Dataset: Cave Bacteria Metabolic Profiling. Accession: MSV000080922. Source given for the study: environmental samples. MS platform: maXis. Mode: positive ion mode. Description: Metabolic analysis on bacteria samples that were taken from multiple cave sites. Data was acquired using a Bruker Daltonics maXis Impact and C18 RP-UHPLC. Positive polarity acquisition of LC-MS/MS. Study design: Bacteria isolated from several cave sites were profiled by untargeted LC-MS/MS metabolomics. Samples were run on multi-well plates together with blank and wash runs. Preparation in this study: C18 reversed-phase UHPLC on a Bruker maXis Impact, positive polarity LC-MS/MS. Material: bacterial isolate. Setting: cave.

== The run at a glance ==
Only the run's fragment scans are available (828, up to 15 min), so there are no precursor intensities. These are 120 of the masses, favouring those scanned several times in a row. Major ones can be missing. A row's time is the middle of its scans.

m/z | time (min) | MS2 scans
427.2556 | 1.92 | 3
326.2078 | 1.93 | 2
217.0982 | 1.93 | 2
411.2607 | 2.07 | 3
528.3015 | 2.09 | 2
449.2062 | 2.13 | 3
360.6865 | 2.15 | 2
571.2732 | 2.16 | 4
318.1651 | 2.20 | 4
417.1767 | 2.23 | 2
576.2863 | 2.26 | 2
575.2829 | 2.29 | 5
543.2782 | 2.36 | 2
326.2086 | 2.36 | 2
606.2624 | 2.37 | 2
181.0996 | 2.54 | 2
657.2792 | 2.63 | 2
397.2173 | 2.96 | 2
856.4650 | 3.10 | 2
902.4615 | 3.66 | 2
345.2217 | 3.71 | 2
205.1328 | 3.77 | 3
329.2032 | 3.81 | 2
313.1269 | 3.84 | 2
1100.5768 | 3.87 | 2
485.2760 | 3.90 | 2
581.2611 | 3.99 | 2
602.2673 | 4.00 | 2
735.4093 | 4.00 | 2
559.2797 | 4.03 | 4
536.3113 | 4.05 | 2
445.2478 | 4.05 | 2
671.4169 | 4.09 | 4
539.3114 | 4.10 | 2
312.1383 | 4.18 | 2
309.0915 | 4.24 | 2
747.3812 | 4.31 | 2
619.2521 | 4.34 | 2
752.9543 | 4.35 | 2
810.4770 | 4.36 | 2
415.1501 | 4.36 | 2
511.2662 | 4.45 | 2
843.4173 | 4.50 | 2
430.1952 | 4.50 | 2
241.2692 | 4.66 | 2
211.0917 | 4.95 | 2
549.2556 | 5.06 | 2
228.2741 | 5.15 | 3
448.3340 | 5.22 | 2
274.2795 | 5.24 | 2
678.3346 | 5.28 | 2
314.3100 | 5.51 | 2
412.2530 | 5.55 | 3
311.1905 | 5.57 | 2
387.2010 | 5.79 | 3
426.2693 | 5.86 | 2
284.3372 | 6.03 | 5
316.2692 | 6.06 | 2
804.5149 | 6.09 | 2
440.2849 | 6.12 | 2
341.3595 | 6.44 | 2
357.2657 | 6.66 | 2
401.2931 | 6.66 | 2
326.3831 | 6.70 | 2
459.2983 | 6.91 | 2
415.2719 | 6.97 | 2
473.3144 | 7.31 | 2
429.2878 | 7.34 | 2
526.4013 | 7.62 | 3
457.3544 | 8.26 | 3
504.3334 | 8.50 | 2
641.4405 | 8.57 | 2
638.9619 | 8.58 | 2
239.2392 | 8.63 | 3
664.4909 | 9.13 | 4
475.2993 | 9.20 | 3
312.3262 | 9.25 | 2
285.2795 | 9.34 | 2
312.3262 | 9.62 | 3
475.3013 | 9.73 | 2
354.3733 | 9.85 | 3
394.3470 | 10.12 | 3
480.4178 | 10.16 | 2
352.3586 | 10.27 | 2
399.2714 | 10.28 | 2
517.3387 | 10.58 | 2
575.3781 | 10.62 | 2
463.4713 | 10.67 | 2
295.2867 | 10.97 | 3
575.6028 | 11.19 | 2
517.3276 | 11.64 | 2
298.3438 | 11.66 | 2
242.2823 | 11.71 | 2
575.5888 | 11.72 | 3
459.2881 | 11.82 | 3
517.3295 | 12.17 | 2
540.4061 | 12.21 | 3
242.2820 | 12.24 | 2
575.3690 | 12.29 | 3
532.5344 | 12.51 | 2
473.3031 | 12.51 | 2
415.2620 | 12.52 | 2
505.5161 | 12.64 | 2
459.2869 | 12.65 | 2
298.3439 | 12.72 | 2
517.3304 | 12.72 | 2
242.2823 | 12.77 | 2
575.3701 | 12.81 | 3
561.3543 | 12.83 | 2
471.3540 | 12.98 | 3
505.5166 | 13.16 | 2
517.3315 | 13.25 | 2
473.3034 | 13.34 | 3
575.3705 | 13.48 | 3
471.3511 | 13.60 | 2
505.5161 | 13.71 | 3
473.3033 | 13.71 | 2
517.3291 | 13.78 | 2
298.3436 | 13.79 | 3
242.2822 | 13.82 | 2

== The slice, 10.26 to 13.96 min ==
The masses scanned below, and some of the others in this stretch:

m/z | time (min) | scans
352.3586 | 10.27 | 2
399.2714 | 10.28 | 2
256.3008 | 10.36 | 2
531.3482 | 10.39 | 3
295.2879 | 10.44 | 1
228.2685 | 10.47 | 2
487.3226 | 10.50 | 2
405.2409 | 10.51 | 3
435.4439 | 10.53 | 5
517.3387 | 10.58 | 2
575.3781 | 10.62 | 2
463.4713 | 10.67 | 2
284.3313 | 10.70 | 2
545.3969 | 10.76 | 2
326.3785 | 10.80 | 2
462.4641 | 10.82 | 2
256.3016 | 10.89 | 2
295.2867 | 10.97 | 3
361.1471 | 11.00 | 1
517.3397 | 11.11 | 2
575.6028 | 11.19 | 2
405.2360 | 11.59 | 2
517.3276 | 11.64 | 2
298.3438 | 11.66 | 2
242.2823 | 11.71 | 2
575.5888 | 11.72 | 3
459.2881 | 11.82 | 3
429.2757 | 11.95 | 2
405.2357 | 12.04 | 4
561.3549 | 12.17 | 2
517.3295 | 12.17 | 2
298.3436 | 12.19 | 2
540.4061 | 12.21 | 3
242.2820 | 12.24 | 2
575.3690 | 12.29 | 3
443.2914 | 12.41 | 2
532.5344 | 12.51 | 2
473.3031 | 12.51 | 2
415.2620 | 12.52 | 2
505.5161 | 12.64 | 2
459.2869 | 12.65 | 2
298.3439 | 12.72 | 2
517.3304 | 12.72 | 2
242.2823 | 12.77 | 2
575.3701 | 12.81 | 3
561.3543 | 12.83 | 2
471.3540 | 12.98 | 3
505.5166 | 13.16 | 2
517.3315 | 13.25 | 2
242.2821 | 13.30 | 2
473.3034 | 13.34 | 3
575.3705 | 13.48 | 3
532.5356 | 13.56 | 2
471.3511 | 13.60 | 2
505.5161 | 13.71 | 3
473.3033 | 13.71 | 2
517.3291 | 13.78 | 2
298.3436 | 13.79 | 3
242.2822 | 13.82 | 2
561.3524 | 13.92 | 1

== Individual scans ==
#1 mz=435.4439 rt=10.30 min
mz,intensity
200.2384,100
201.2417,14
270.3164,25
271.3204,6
Ranked ion formulas (unconfirmed): C27H55N4+, score 0.09.

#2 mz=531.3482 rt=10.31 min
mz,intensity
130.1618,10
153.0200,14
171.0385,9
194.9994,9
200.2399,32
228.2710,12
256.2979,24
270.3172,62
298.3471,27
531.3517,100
Low-mass fragments fit 171.0385 C6H7N2O4+.

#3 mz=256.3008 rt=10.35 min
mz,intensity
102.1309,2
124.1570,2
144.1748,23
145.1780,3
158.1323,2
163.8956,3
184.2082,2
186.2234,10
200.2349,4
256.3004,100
Ion formula probably C17H38N+. (p = 0.79). Class: Organonitrogen compounds.
Peaks:
- m/z 144.1748 C9H22N+
- m/z 184.2082 C12H26N+
- m/z 186.2234 C12H28N+
- m/z 256.3004 C17H38N+ (precursor)

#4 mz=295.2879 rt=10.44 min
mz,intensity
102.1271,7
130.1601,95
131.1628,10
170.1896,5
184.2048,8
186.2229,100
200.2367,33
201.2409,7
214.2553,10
Low-mass fragments fit 130.1601 C8H20N+, 102.1271 C6H16N+. Ranked ion formulas (unconfirmed): C17H35N4+, score 0.09.

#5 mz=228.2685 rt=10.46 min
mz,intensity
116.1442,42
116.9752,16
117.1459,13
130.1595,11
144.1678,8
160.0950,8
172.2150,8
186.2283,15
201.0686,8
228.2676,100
Ion formula probably C15H34N+.

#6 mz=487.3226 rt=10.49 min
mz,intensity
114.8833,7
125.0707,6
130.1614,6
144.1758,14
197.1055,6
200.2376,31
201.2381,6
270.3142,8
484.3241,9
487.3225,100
Low-mass fragments fit 144.1758 C9H22N+.

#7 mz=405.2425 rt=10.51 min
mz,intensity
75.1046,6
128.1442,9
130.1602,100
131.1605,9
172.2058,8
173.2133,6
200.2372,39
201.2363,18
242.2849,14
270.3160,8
Low-mass fragments fit 172.2058 C11H26N+, 130.1602 C8H20N+, 128.1442 C8H18N+.

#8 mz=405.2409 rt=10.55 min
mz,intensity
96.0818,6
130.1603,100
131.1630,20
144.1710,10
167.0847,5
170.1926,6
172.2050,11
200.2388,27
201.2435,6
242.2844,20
Low-mass fragments fit 172.2050 C11H26N+, 130.1603 C8H20N+, 96.0818 C6H10N+.

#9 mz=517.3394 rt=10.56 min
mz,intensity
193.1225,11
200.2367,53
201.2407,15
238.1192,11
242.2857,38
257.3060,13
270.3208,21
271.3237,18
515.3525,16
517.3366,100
No annotation.

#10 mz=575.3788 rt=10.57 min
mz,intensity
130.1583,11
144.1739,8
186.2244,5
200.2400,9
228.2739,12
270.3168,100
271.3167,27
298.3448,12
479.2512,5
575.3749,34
Low-mass fragments fit 144.1739 C9H22N+, 130.1583 C8H20N+.

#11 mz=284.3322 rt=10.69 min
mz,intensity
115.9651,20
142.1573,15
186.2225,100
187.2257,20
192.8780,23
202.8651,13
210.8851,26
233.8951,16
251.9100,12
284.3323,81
Ion formula probably C19H42N+. This scan alone may not settle the call.

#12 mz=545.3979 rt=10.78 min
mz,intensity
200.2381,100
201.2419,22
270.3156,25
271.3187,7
Ranked ion formulas (unconfirmed): C29H57N2O5S+, score 0.12.

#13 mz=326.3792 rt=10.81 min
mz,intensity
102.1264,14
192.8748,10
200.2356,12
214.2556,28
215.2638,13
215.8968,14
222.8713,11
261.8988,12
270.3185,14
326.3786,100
Ion formula probably C22H48N+. This scan alone may not settle the call.

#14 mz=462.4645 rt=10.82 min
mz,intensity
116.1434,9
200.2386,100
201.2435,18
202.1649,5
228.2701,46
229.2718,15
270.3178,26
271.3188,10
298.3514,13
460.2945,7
Ranked ion formulas (unconfirmed): C31H60NO+, score 0.53. If C31H60NO+: assigned ions: 270.3178 C18H40N+, 228.2701 C15H34N+, 200.2386 C13H30N+, 116.1434 C7H18N+.

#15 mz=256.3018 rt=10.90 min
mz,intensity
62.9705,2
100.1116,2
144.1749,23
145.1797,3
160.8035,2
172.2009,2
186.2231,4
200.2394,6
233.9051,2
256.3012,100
Ion formula probably C17H38N+. (p = 0.55).
Peaks:
- m/z 100.1116 C6H14N+
- m/z 144.1749 C9H22N+
- m/z 186.2231 C12H28N+
- m/z 200.2394 C13H30N+
- m/z 256.3012 C17H38N+ (precursor)

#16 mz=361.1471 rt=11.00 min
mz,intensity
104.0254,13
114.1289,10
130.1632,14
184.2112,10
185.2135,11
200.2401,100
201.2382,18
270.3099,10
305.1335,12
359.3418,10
Low-mass fragments fit 114.1289 C7H16N+.

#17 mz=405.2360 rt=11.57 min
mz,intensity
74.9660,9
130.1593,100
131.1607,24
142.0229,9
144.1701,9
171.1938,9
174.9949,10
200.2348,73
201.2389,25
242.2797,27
Low-mass fragments fit 130.1593 C8H20N+.

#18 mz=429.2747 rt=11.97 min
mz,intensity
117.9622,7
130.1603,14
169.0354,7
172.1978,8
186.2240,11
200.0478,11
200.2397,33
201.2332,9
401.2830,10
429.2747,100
Precursor loses CO to 401.2830. Ranked ion formulas (unconfirmed): C25H37N2O4+, score 0.53. If right, neutral C25H36N2O4, [M+H]+. If C25H37N2O4+: peaks explained: 401.2830 C24H37N2O3+, 201.2332 C12H29N2+, 200.2397 C13H30N+, 186.2240 C12H28N+, 130.1603 C8H20N+.

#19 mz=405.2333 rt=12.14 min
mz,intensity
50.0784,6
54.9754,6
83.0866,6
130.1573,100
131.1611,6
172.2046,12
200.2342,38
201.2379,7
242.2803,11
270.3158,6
Low-mass fragments fit 172.2046 C11H26N+, 130.1573 C8H20N+, 83.0866 C6H11+.

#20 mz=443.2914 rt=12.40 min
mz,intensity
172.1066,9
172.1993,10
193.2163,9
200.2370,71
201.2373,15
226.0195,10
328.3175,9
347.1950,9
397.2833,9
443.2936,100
Precursor loses CH2O2 to 397.2833.

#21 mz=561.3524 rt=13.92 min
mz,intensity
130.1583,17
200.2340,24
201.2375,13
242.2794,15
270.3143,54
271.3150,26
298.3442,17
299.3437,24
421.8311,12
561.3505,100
Low-mass fragments fit 130.1583 C8H20N+.

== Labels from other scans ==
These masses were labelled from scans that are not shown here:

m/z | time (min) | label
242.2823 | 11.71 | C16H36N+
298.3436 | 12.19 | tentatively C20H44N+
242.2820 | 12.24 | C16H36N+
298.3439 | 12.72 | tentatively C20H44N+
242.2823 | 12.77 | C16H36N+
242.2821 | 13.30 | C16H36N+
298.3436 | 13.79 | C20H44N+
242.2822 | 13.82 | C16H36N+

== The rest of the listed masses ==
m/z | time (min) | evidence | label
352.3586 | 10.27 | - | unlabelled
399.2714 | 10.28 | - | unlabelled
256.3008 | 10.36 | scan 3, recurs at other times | tentatively C17H38N+ (perhaps background, or a peak's tail)
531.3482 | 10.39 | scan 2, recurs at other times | unlabelled (perhaps background, or a peak's tail)
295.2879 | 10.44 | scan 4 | unlabelled
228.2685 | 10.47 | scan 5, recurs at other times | tentatively C15H34N+ (perhaps background, or a peak's tail)
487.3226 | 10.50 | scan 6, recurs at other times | unlabelled (perhaps background, or a peak's tail)
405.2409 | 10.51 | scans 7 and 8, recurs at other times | unlabelled (perhaps background, or a peak's tail)
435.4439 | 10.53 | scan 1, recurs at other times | unlabelled (perhaps background, or a peak's tail)
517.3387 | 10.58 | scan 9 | unlabelled
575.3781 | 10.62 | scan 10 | unlabelled
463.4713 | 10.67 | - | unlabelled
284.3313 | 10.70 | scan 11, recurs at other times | tentatively C19H42N+ (perhaps background, or a peak's tail)
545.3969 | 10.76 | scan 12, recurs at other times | unlabelled (perhaps background, or a peak's tail)
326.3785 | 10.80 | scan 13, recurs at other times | tentatively C22H48N+ (perhaps background, or a peak's tail)
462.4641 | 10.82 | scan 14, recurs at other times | unlabelled (perhaps background, or a peak's tail)
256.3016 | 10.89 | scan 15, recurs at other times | tentatively C17H38N+ (perhaps background, or a peak's tail)
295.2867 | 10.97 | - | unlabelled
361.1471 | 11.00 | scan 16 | unlabelled
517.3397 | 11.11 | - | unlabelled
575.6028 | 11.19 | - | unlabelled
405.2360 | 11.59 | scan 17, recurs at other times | unlabelled (perhaps background, or a peak's tail)
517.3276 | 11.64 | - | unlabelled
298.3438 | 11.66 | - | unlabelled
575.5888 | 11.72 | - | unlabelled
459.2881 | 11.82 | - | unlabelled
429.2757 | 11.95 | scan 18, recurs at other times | unlabelled (perhaps background, or a peak's tail)
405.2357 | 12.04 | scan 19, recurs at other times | unlabelled (perhaps background, or a peak's tail)
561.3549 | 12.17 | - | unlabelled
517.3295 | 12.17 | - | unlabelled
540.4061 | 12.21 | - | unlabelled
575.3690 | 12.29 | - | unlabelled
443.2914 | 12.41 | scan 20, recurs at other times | unlabelled (perhaps background, or a peak's tail)
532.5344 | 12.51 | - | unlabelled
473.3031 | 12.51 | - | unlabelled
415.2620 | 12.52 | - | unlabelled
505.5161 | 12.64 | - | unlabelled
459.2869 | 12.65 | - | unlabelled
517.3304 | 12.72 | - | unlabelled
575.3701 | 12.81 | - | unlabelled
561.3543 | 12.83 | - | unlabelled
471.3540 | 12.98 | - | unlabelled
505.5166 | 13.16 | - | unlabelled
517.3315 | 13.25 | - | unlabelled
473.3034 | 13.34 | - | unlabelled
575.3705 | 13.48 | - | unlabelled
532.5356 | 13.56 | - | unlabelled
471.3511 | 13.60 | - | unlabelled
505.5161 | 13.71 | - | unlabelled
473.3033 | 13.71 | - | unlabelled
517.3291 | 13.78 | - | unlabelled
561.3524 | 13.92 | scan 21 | unlabelled